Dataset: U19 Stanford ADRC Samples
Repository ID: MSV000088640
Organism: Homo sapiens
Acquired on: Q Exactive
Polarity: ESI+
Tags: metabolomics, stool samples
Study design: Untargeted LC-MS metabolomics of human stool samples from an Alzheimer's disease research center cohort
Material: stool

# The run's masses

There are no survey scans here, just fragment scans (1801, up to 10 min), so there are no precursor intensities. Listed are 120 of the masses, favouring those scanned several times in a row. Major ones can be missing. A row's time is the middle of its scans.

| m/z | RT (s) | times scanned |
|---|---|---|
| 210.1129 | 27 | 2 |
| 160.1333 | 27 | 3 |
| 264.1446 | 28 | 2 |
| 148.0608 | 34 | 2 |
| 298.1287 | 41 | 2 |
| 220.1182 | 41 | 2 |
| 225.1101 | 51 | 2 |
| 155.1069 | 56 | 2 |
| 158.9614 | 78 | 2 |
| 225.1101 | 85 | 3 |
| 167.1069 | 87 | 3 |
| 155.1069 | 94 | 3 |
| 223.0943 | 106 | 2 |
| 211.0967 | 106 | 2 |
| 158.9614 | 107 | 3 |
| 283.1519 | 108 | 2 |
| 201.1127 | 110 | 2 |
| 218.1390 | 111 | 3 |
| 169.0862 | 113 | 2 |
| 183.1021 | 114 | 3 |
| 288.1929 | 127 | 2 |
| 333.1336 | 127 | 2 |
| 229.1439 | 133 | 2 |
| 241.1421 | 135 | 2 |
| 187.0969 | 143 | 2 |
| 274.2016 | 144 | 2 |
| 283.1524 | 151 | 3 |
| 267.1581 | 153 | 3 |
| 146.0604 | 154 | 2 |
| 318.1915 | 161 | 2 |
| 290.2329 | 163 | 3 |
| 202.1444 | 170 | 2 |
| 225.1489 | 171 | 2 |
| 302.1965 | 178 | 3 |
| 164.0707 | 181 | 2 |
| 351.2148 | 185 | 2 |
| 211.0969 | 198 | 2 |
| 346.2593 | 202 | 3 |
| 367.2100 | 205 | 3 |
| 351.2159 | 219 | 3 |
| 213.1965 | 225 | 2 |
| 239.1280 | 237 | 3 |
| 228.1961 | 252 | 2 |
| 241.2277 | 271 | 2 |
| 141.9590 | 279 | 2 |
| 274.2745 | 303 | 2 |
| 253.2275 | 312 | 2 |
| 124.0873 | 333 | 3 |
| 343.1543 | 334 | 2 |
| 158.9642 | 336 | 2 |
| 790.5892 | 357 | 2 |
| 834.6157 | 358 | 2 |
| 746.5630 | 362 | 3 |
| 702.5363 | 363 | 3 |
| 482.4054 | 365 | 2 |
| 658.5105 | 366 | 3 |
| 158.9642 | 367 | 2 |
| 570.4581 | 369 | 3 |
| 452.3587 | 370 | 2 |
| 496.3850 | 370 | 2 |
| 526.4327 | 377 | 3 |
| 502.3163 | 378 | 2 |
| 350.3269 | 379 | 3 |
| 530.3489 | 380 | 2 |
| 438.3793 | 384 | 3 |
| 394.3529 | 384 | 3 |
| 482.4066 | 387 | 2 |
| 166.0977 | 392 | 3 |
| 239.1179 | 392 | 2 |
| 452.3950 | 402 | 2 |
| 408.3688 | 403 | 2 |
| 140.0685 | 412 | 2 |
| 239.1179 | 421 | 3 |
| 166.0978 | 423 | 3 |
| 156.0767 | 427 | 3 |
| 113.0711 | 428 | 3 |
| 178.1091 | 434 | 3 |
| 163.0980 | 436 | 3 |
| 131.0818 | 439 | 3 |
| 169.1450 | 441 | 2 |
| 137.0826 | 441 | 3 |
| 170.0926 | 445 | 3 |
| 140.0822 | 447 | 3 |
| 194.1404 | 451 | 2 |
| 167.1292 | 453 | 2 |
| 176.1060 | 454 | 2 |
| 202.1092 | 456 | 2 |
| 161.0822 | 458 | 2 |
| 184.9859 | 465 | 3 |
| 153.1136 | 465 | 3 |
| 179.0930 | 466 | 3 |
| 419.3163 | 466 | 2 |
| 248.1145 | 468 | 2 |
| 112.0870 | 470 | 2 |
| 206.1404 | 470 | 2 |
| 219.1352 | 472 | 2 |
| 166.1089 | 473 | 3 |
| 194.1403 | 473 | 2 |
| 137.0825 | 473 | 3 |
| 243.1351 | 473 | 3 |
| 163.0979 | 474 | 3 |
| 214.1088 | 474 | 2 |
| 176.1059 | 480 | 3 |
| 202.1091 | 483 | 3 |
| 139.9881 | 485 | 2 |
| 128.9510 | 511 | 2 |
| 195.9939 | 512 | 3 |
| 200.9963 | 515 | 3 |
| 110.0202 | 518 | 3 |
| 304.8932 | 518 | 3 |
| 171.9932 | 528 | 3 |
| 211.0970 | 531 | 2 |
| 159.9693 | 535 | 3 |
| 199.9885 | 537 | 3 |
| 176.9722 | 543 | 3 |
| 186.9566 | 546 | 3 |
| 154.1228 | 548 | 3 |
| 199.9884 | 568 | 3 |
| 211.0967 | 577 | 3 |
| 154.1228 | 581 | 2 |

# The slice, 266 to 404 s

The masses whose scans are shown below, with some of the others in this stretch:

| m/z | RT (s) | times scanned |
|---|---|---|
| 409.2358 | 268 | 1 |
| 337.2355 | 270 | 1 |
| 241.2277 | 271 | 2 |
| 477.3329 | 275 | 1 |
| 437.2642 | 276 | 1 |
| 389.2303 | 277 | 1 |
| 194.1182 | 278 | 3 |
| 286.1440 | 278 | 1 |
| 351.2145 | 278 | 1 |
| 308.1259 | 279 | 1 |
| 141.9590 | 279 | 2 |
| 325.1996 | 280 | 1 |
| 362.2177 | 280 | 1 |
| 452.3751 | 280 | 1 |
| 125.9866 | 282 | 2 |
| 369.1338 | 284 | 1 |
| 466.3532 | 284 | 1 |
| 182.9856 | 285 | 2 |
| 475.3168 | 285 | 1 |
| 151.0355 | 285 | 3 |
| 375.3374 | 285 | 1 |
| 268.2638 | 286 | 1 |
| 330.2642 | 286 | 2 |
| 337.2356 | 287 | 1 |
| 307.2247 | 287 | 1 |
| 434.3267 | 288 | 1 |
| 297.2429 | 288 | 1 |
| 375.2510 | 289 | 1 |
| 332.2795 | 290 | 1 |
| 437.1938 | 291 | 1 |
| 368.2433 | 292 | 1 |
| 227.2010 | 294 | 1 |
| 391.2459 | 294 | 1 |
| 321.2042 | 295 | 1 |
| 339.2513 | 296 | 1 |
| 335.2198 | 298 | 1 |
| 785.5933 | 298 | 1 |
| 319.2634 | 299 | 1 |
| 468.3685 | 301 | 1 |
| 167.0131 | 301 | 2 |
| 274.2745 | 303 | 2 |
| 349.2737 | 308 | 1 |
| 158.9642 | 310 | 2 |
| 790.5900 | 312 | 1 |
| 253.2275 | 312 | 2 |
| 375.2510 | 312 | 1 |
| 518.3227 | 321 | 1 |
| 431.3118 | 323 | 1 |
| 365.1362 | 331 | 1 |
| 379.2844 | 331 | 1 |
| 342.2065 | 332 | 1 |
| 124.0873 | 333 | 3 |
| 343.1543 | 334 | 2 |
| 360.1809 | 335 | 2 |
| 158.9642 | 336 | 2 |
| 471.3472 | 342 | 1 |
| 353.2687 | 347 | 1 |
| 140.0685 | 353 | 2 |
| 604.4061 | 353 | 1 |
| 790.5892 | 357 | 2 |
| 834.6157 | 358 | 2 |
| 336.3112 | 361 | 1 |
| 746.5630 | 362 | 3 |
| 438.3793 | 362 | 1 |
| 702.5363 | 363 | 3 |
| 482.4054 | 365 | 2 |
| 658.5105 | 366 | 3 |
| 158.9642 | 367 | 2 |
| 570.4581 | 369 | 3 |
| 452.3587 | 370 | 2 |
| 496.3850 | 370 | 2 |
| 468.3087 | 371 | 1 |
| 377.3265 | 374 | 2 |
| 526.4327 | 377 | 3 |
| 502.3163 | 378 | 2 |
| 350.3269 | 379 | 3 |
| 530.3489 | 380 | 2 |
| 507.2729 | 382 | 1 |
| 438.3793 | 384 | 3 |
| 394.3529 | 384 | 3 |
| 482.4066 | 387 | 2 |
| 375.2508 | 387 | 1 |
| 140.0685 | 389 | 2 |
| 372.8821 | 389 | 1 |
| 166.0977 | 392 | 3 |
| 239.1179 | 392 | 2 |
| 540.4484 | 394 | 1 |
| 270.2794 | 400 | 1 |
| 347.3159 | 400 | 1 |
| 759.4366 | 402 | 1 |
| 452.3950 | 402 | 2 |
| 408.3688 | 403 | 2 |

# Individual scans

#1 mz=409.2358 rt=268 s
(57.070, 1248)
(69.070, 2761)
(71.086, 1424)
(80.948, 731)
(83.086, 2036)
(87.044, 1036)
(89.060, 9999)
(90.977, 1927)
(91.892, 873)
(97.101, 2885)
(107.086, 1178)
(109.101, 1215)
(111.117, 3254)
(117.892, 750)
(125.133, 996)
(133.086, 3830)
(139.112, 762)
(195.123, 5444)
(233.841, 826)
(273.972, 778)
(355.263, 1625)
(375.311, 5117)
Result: Ion formula probably C21H38KO5+. Another ion of the same compound would help confirm this.
Assigned peaks: 57.070: C4H9+; 69.070: C5H9+; 71.086: C5H11+; 83.086: C6H11+; 87.044: C4H7O2+; 97.101: C7H13+; 107.086: C8H11+; 109.101: C8H13+; 111.117: C8H15+; 125.133: C9H17+; 139.112: C9H15O+; 195.123: C8H19O5+

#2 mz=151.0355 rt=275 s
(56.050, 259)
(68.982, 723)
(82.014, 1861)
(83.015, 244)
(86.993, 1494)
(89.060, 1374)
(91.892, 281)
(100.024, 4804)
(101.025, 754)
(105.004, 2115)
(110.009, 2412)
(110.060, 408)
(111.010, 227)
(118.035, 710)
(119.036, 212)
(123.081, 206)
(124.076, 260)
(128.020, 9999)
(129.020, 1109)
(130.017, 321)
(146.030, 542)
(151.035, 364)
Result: Likely magnesium adduct ion: MgC5H7N2O2+.

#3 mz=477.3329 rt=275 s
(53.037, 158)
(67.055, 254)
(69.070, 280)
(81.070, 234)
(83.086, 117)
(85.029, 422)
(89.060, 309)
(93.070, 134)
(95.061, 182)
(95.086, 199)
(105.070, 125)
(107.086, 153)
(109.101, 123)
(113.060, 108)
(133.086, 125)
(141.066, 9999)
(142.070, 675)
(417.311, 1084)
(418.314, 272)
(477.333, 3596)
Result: Ion formula probably C27H45N2O5+. This scan alone may not settle the call.
Assigned peaks: 85.029: C4H5O2+; 141.066: C6H9N2O2+; 417.311: C25H41N2O3+; 477.333: C27H45N2O5+ (precursor)

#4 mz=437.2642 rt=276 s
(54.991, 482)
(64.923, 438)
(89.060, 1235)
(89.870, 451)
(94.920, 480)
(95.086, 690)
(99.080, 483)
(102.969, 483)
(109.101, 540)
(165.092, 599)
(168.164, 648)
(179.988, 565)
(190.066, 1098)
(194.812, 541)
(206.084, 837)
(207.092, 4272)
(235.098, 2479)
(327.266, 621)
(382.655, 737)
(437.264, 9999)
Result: By mass alone: 165.092 C10H13O2+, 109.101 C8H13+, 99.080 C6H11O+, 95.086 C7H11+, 89.060 C4H9O2+. No formula scored well. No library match.

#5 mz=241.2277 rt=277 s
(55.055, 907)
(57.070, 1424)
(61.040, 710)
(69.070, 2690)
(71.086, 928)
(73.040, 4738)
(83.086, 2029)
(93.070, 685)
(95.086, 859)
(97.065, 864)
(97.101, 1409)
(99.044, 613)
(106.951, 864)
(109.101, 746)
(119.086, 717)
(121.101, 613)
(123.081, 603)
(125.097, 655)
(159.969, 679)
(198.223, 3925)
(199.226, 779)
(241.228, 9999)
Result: C14H29N2O+; most likely C14H28N2O as [M+H]+. No structure assigned.
Possible structures for C14H28N2O [M+H]+ (probability): 5,5-dipentyl-1,3-diazinan-2-one, CCCCCC1(CCCCC)CNC(=O)NC1: 0.08; 4-undecylimidazolidin-2-one, CCCCCCCCCCCC1CNC(=O)N1: 0.08; none of these: 0.84
Assigned peaks: 55.055: C4H7+; 57.070: C4H9+; 69.070: C5H9+; 71.086: C5H11+; 73.040: C2H5N2O+; 83.086: C6H11+; 93.070: C7H9+; 95.086: C7H11+; 97.065: C6H9O+; 97.101: C7H13+; 109.101: C8H13+; 119.086: C9H11+; 121.101: C9H13+; 123.081: C8H11O+; 125.097: C8H13O+; 198.223: C13H28N+; 241.228: C14H29N2O+ (precursor)

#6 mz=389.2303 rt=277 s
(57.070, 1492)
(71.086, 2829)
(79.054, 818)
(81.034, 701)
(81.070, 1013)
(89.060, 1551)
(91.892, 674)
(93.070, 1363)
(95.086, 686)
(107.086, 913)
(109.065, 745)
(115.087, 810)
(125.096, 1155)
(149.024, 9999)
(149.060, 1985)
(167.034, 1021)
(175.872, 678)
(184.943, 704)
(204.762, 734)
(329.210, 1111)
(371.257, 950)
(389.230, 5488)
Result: Ion formula probably C21H34NaO5+.
Assigned peaks: 57.070: C4H9+; 71.086: C5H11+; 79.054: C6H7+; 81.034: C5H5O+; 81.070: C6H9+; 93.070: C7H9+; 95.086: C7H11+; 107.086: C8H11+; 109.065: C7H9O+; 125.096: C8H13O+; 149.024: C8H5O3+; 149.060: C9H9O2+; 167.034: C8H7O4+; 329.210: C19H30NaO3+; 389.230: C21H34NaO5+ (precursor)

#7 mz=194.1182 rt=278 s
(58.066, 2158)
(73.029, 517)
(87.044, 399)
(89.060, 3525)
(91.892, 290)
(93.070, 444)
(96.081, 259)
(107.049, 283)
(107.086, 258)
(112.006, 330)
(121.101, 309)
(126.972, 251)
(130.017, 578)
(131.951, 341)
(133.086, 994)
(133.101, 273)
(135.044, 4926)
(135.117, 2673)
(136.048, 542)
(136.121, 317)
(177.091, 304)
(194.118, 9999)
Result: Ion formula probably C11H16NO2+.
Assigned peaks: 58.066: C3H8N+; 73.029: C3H5O2+; 87.044: C4H7O2+; 93.070: C7H9+; 96.081: C6H10N+; 107.049: C7H7O+; 107.086: C8H11+; 121.101: C9H13+; 133.101: C10H13+; 135.044: C8H7O2+; 135.117: C10H15+; 177.091: C11H13O2+; 194.118: C11H16NO2+ (precursor)

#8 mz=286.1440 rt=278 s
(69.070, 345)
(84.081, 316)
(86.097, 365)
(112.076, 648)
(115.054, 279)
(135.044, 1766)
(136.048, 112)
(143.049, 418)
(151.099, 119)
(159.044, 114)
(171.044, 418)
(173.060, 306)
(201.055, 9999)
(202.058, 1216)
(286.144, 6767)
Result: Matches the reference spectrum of Piperine. Formula C17H19NO3, ion [M+H]+, structure C1CCCCN1C(=O)C=CC=Cc1ccc2c(c1)OCO2. Class: Alkaloids and derivatives.
Assigned peaks: 69.070: C5H9+; 84.081: C5H10N+ tetrahydropyridinium (piperidine type); 86.097: C5H12N+ from *N1CCCCC1; 112.076: C6H10NO+ from *C(=O)N1CCCCC1; 115.054: C9H7+; 135.044: C8H7O2+; 143.049: C10H7O+; 159.044: C10H7O2+; 171.044: C11H7O2+; 173.060: C11H9O2+ from *C=CC=Cc1ccc2c(c1)OCO2; 201.055: C12H9O3+ from *C(=O)C=CC=Cc1ccc2c(c1)OCO2; 286.144: C17H20NO3+ (precursor)

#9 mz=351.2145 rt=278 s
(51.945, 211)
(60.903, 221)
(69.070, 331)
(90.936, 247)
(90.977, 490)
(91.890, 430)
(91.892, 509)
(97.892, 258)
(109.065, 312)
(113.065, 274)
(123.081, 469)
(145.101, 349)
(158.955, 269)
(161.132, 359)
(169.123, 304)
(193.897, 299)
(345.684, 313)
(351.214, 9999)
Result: Ion formula probably C18H32NaO5+. Another ion of the same compound would help confirm this.

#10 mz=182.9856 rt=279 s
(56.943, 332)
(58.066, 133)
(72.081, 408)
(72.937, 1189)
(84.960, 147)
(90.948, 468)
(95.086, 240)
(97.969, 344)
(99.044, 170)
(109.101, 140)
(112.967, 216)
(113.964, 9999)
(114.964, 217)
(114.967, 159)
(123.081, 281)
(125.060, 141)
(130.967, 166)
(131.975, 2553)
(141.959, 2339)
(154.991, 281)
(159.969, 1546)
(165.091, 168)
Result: Reads as inorganic or metal-containing ion.

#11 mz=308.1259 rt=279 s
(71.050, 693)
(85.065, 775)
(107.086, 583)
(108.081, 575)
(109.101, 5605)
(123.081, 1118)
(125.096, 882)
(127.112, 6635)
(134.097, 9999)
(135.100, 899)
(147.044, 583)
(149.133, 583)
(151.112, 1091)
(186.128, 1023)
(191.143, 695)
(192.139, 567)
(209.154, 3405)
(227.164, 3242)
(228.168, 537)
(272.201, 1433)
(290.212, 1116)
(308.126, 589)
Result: Appears at about the same time as scan 8, and together they fit one molecule, C17H19NO3, as [M+H]+ there and [M+Na]+ here. That would make the ion C17H19NNaO3+.
Assigned peaks: 71.050: C4H7O+; 85.065: C5H9O+; 107.086: C8H11+; 108.081: C7H10N+; 109.101: C8H13+; 123.081: C8H11O+; 125.096: C8H13O+; 127.112: C8H15O+; 134.097: C9H12N+; 147.044: C9H7O2+; 149.133: C11H17+; 151.112: C10H15O+; 186.128: C13H16N+; 308.126: C17H19NNaO3+ (precursor)

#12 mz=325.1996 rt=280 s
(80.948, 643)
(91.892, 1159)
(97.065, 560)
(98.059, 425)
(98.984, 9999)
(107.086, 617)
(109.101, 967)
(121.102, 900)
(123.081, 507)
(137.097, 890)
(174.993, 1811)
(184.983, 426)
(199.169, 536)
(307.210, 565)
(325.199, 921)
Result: By mass alone: 137.097 C9H13O+, 123.081 C8H11O+, 121.102 C9H13+, 109.101 C8H13+, 107.086 C8H11+, 97.065 C6H9O+. No formula scored well. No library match.

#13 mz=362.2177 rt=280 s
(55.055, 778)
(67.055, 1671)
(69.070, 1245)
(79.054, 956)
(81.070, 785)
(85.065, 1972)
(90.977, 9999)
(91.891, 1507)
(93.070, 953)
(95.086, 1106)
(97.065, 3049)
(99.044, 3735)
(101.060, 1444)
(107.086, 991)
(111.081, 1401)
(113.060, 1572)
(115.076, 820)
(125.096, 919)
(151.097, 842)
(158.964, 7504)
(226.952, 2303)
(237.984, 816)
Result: Ion formula probably C17H32NO7+. This scan alone may not settle the call. Some main peaks are unassigned, so the spectrum may be mixed.

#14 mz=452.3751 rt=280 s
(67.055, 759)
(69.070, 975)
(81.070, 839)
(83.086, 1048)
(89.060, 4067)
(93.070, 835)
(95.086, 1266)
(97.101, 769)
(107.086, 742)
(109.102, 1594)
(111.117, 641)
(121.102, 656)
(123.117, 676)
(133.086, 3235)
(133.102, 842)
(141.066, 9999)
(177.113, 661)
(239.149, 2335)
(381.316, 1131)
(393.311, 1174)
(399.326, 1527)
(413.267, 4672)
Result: Ion formula probably C27H50NO4+. This scan alone may not settle the call. Some main peaks are unassigned, so the spectrum may be mixed.

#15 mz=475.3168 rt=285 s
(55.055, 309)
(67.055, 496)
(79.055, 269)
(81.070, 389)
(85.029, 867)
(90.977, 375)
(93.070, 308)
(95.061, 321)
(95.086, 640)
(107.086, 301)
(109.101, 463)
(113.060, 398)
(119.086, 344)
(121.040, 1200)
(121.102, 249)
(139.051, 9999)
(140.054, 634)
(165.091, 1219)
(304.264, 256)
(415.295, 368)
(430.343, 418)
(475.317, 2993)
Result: Ranked ion formulas (unconfirmed): C27H43N2O5+, score 0.62. If C27H43N2O5+: fragment formulas: 165.091 C10H13O2+, 139.051 C6H7N2O2+, 121.040 C6H5N2O+, 109.101 C8H13+, 95.086 C7H11+, 85.029 C4H5O2+, 67.055 C5H7+. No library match.

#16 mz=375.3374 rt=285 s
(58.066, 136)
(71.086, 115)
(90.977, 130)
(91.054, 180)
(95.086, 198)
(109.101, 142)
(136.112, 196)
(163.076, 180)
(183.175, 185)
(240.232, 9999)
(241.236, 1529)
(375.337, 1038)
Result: Likely benzyl-[3-(dodecanoylamino)propyl]-dimethylazanium, CCCCCCCCCCCC(=O)NCCC[N+](C)(C)Cc1ccccc1 or a close isomer (C24H43N2O, [M]+). Class: Benzene and substituted derivatives.
Assigned peaks: 240.232: C15H30NO+; 375.337: C24H43N2O+ (precursor)

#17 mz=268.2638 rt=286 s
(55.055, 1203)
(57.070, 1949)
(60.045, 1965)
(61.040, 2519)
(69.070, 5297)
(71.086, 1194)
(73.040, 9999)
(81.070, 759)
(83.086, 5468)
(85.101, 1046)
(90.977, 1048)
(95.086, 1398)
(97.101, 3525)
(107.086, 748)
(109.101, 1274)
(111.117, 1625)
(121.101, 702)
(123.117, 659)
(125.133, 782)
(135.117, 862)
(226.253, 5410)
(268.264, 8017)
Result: Composition C17H34NO+; not identified further. This scan alone may not settle the call.
Possible structures for C17H33NO [M+H]+ (probability): N-[(E)-pentadec-2-enyl]acetamide, CCCCCCCCCCCCC=CCNC(C)=O: 0.11; none of these: 0.89
Assigned peaks: 55.055: C4H7+; 57.070: C4H9+; 60.045: C2H6NO+; 69.070: C5H9+; 71.086: C5H11+; 81.070: C6H9+; 83.086: C6H11+; 85.101: C6H13+; 95.086: C7H11+; 97.101: C7H13+; 107.086: C8H11+; 109.101: C8H13+; 111.117: C8H15+; 121.101: C9H13+; 123.117: C9H15+; 125.133: C9H17+; 135.117: C10H15+; 226.253: C15H32N+; 268.264: C17H34NO+ (precursor)

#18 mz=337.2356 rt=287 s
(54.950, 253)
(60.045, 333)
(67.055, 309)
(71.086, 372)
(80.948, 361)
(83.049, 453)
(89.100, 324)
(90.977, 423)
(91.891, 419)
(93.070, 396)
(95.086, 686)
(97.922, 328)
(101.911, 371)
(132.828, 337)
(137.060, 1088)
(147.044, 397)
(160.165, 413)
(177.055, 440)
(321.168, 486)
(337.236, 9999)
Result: Ion formula probably C18H34NaO4+. This scan alone may not settle the call.

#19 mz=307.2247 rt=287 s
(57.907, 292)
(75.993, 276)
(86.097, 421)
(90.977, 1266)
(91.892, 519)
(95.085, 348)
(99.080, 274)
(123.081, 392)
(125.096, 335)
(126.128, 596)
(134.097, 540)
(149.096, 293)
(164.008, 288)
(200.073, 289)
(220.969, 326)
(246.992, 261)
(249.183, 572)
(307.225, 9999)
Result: By mass alone: 126.128 C8H16N+, 125.096 C8H13O+, 99.080 C6H11O+, 95.085 C7H11+, 86.097 C5H12N+. No formula scored well. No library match.

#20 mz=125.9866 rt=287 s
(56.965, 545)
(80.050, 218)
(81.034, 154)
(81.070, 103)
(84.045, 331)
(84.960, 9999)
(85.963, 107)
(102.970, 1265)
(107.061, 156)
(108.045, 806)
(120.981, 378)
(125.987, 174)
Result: Likely calcium adduct ion: CaC3H4NO2+.

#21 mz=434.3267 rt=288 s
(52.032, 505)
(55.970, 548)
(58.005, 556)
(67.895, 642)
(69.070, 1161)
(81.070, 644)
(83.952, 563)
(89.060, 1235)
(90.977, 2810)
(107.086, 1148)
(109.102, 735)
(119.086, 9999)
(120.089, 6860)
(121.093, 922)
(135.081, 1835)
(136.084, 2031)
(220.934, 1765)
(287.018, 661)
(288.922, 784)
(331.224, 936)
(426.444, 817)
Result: Ion formula probably C26H44NO4+. This scan alone may not settle the call.
Assigned peaks: 69.070: C5H9+; 81.070: C6H9+; 107.086: C8H11+; 109.102: C8H13+; 119.086: C9H11+; 135.081: C9H11O+

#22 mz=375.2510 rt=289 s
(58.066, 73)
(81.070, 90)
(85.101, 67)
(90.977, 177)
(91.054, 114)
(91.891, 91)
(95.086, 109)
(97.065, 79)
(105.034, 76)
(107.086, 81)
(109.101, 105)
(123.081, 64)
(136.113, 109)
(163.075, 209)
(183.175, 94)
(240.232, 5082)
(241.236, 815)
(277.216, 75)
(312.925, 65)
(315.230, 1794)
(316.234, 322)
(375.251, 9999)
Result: Ion formula probably C21H36NaO4+.

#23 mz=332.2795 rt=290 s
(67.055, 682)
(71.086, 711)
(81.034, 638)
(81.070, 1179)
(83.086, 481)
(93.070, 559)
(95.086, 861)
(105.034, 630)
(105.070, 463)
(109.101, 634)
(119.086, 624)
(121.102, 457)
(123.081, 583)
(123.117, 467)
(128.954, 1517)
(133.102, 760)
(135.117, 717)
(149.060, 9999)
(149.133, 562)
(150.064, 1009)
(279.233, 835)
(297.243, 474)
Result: C18H38NO4+; most likely C18H34O4 as [M+NH4]+. No structure assigned.

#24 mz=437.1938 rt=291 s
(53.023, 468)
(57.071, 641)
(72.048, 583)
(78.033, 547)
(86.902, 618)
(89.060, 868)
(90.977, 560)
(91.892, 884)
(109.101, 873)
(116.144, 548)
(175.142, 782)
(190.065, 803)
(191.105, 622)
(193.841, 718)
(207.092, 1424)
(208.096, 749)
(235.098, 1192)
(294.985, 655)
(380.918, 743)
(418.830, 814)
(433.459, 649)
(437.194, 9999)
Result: Ion formula probably C24H30NaO6+. This scan alone may not settle the call.

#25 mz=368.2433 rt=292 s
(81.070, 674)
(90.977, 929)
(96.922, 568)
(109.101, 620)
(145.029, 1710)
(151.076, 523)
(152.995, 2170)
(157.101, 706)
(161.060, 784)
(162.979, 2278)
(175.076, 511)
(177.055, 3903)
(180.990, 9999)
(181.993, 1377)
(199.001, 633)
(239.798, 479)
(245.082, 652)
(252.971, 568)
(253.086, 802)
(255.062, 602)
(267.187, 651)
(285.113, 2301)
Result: Ion formula probably C20H34NO5+. Some main peaks are unassigned, so the spectrum may be mixed.

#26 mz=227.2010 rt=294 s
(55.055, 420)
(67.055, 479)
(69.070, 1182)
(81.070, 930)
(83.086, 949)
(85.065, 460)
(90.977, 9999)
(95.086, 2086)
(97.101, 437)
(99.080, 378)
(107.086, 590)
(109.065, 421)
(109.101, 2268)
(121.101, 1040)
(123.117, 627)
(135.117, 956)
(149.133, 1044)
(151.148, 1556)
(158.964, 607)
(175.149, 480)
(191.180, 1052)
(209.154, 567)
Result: C14H27O2+; most likely C14H26O2 as [M+H]+. No structure assigned.
Assigned peaks: 55.055: C4H7+; 67.055: C5H7+; 69.070: C5H9+; 81.070: C6H9+; 83.086: C6H11+; 85.065: C5H9O+; 95.086: C7H11+; 97.101: C7H13+; 107.086: C8H11+; 109.065: C7H9O+; 109.101: C8H13+; 121.101: C9H13+; 123.117: C9H15+; 149.133: C11H17+; 151.148: C11H19+; 175.149: C13H19+; 191.180: C14H23+

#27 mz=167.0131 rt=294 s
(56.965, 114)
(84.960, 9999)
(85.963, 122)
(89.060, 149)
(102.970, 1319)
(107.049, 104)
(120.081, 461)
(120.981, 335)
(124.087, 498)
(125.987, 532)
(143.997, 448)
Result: Reads as inorganic or metal-containing ion.

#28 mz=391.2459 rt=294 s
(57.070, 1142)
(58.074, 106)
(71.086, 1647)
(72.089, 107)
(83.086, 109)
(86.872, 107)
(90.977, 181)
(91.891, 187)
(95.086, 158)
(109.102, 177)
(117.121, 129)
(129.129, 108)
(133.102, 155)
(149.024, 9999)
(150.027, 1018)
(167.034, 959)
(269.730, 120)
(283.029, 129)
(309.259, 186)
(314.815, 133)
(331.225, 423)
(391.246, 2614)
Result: C21H36NaO5+; most likely C21H36O5 as [M+Na]+. No structure assigned. This scan alone may not settle the call.
Assigned peaks: 57.070: C4H9+; 71.086: C5H11+; 149.024: C8H5O3+; 167.034: C8H7O4+; 331.225: C19H32NaO3+; 391.246: C21H36NaO5+ (precursor)

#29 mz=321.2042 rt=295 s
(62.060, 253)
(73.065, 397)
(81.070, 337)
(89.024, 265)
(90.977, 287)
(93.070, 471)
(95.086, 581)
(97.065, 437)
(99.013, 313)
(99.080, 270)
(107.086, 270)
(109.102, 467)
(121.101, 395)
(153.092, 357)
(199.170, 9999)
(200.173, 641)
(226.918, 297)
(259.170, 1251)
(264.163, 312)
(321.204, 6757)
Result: C17H30NaO4+; most likely C17H30O4 as [M+Na]+. No structure assigned. Another ion of the same compound would help confirm this.
Assigned peaks: 93.070: C7H9+; 95.086: C7H11+; 97.065: C6H9O+; 109.102: C8H13+; 199.170: C12H23O2+; 321.204: C17H30NaO4+ (precursor)

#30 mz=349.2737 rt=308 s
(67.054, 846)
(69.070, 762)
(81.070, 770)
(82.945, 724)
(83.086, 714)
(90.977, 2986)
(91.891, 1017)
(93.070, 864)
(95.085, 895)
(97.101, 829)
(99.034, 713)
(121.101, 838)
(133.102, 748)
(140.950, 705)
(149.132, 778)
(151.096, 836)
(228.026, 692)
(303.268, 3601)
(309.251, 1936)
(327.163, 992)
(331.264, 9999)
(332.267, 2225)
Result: C22H37O3+; most likely C22H36O3 as [M+H]+. No structure assigned.
Assigned peaks: 67.054: C5H7+; 69.070: C5H9+; 81.070: C6H9+; 83.086: C6H11+; 93.070: C7H9+; 95.085: C7H11+; 97.101: C7H13+; 121.101: C9H13+; 133.102: C10H13+; 303.268: C21H35O+; 331.264: C22H35O2+

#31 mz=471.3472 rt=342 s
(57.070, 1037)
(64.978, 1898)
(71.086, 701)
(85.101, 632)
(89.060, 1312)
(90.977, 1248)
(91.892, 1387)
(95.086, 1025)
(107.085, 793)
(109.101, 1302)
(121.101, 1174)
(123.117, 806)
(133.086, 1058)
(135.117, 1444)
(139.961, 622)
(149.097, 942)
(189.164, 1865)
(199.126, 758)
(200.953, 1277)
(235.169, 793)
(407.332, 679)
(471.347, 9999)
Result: Composition C30H47O4+; not identified further. Class: Prenol lipids.
Assigned peaks: 57.070: C4H9+; 71.086: C5H11+; 85.101: C6H13+; 95.086: C7H11+; 107.085: C8H11+; 109.101: C8H13+; 121.101: C9H13+; 123.117: C9H15+; 135.117: C10H15+; 149.097: C10H13O+; 189.164: C14H21+; 235.169: C15H23O2+; 407.332: C29H43O+; 471.347: C30H47O4+ (precursor)

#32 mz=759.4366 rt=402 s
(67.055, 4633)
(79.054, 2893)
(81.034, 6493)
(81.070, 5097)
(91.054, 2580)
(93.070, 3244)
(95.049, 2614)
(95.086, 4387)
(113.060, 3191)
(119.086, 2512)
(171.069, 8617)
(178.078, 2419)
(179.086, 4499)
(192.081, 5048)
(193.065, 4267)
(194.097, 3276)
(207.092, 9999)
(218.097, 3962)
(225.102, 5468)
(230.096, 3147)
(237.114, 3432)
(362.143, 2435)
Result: By mass alone: 119.086 C9H11+, 113.060 C6H9O2+, 95.086 C7H11+, 95.049 C6H7O+, 93.070 C7H9+, 91.054 C7H7+, 81.070 C6H9+, 81.034 C5H5O+, 79.054 C6H7+, 67.055 C5H7+. No formula scored well. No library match.

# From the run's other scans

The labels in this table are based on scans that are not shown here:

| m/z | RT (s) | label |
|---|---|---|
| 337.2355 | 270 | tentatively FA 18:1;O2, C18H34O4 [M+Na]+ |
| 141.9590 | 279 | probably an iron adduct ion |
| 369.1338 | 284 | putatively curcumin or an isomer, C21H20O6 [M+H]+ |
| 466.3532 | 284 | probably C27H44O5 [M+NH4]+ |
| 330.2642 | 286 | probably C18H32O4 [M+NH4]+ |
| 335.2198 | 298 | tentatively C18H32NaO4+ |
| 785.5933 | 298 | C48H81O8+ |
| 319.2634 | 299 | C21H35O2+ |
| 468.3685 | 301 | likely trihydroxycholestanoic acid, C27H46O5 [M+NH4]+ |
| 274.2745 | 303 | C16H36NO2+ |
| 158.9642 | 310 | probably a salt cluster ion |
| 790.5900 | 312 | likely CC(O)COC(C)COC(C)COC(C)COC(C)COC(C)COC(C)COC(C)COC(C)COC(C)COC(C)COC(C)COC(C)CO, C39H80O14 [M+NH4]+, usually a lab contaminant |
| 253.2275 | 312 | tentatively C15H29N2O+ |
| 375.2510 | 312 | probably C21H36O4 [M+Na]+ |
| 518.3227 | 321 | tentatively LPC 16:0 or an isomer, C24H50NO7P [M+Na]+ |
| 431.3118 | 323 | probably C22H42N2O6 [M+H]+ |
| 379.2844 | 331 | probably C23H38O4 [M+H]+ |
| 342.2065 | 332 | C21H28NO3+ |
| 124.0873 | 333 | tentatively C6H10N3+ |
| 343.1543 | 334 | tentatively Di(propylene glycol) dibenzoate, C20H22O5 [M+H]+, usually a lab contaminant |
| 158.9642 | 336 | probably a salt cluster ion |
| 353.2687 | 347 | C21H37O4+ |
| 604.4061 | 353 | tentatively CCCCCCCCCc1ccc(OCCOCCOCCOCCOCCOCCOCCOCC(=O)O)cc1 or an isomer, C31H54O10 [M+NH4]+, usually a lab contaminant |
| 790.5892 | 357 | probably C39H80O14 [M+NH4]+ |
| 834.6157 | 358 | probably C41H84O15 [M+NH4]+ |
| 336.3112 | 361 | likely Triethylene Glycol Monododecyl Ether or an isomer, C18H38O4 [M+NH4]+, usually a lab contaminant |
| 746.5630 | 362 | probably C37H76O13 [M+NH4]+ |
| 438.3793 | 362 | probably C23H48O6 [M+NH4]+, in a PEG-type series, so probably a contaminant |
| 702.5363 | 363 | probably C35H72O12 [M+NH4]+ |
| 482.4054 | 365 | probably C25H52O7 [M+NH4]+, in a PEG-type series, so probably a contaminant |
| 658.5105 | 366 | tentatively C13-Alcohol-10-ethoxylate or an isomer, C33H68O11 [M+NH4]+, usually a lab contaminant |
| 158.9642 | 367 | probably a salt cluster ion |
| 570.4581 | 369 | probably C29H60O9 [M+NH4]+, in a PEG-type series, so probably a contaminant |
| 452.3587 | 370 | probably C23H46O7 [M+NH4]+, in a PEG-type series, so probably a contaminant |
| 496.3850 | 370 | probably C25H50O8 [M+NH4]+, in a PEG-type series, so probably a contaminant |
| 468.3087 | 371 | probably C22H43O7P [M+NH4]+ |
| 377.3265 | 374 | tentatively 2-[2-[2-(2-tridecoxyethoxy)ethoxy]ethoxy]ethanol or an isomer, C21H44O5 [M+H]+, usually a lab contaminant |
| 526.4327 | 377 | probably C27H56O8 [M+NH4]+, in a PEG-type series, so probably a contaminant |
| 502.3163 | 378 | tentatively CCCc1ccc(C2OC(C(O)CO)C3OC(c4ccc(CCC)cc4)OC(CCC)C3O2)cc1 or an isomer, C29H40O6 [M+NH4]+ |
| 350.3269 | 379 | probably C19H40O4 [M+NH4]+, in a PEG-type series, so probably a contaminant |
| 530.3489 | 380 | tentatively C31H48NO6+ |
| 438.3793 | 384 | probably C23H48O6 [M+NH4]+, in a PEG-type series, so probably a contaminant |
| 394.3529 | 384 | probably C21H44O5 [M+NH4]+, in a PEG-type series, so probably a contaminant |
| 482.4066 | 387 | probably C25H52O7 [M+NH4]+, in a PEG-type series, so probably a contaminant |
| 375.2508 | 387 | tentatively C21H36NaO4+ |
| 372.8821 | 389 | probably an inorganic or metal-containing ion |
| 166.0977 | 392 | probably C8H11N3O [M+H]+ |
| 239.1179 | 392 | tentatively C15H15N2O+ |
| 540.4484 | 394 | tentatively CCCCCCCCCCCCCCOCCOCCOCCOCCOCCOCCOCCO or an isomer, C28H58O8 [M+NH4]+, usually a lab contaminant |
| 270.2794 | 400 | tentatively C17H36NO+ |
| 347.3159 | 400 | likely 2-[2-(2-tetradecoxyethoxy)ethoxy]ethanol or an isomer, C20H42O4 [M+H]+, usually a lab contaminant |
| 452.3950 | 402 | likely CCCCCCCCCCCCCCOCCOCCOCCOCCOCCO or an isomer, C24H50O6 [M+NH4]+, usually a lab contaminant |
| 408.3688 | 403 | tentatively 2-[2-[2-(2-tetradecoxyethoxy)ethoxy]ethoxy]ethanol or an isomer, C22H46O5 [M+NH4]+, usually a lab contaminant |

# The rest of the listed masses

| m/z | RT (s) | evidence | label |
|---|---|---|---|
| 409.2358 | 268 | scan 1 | tentatively C21H38KO5+ |
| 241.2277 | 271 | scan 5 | probably C14H28N2O [M+H]+ |
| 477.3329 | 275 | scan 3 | tentatively C27H45N2O5+ |
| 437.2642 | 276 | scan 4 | unknown |
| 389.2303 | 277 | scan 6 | tentatively C21H34NaO5+ |
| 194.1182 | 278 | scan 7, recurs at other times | tentatively C11H16NO2+ (perhaps background, or a peak's tail) |
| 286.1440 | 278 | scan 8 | putatively Piperine, C17H19NO3 [M+H]+ |
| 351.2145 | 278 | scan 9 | tentatively C18H32NaO5+ |
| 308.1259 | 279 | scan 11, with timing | probably [M+Na]+ of the molecule that gives 286.1440 (putatively Piperine) |
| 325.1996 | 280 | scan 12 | unknown |
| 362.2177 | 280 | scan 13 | tentatively C17H32NO7+ (the spectrum may be mixed) |
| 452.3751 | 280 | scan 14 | tentatively C27H50NO4+ (the spectrum may be mixed) |
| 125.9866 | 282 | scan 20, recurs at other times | probably a calcium adduct ion (perhaps background, or a peak's tail) |
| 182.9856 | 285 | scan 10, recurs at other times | probably an inorganic or metal-containing ion (perhaps background, or a peak's tail) |
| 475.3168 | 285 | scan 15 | unknown |
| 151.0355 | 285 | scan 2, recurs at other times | probably a magnesium adduct ion (perhaps background, or a peak's tail) |
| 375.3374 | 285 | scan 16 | likely benzyl-[3-(dodecanoylamino)propyl]-dimethylazanium or an isomer, C24H43N2O [M]+, usually a lab contaminant |
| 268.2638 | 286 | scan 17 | probably C17H34NO+ |
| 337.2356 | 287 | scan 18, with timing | probably [M+Na]+ of the molecule that gives 332.2795 (C18H34O4) |
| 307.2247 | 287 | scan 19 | unknown |
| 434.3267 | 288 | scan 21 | tentatively C26H44NO4+ |
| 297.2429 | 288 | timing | probably [M+H-H2O]+ of the molecule that gives 332.2795 (C18H34O4) |
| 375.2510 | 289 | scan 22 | tentatively C21H36NaO4+ |
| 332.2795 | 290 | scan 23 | probably C18H34O4 [M+NH4]+ |
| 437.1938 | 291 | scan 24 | tentatively C24H30NaO6+ |
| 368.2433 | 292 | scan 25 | tentatively C20H34NO5+ (the spectrum may be mixed) |
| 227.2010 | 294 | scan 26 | probably C14H26O2 [M+H]+ |
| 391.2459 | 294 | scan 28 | probably C21H36O5 [M+Na]+ |
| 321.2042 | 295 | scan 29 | probably C17H30O4 [M+Na]+ |
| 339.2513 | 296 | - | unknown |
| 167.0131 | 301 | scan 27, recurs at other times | probably an inorganic or metal-containing ion (perhaps background, or a peak's tail) |
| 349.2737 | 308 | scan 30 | probably C22H36O3 [M+H]+ |
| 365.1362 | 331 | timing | probably [M+Na]+ of the molecule that gives 343.1543 (tentatively Di(propylene glycol) dibenzoate), usually a lab contaminant |
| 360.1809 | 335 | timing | probably [M+NH4]+ of the molecule that gives 343.1543 (tentatively Di(propylene glycol) dibenzoate), usually a lab contaminant |
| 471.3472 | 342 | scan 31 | C30H47O4+ |
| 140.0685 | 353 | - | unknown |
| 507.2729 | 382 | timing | probably [M+Na]+ of the molecule that gives 502.3163 (C29H40O6) |
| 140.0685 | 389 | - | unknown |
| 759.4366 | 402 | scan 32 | unknown |

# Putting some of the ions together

- At 278 s, 2 masses probably come from one molecule, putatively Piperine (C17H19NO3): 286.1440 [M+H]+ and 308.1259 [M+Na]+.
- At 290 s, 3 masses probably come from one molecule, C18H34O4: 332.2795 [M+NH4]+, 337.2356 [M+Na]+ and 297.2429 [M+H-H2O]+.
- At 334 s, 3 masses probably come from one molecule, tentatively Di(propylene glycol) dibenzoate (C20H22O5), usually a lab contaminant: 343.1543 [M+H]+, 365.1362 [M+Na]+ and 360.1809 [M+NH4]+.
- At 378 s, 2 masses probably come from one molecule, tentatively CCCc1ccc(C2OC(C(O)CO)C3OC(c4ccc(CCC)cc4)OC(CCC)C3O2)cc1 or an isomer (C29H40O6): 502.3163 [M+NH4]+ and 507.2729 [M+Na]+.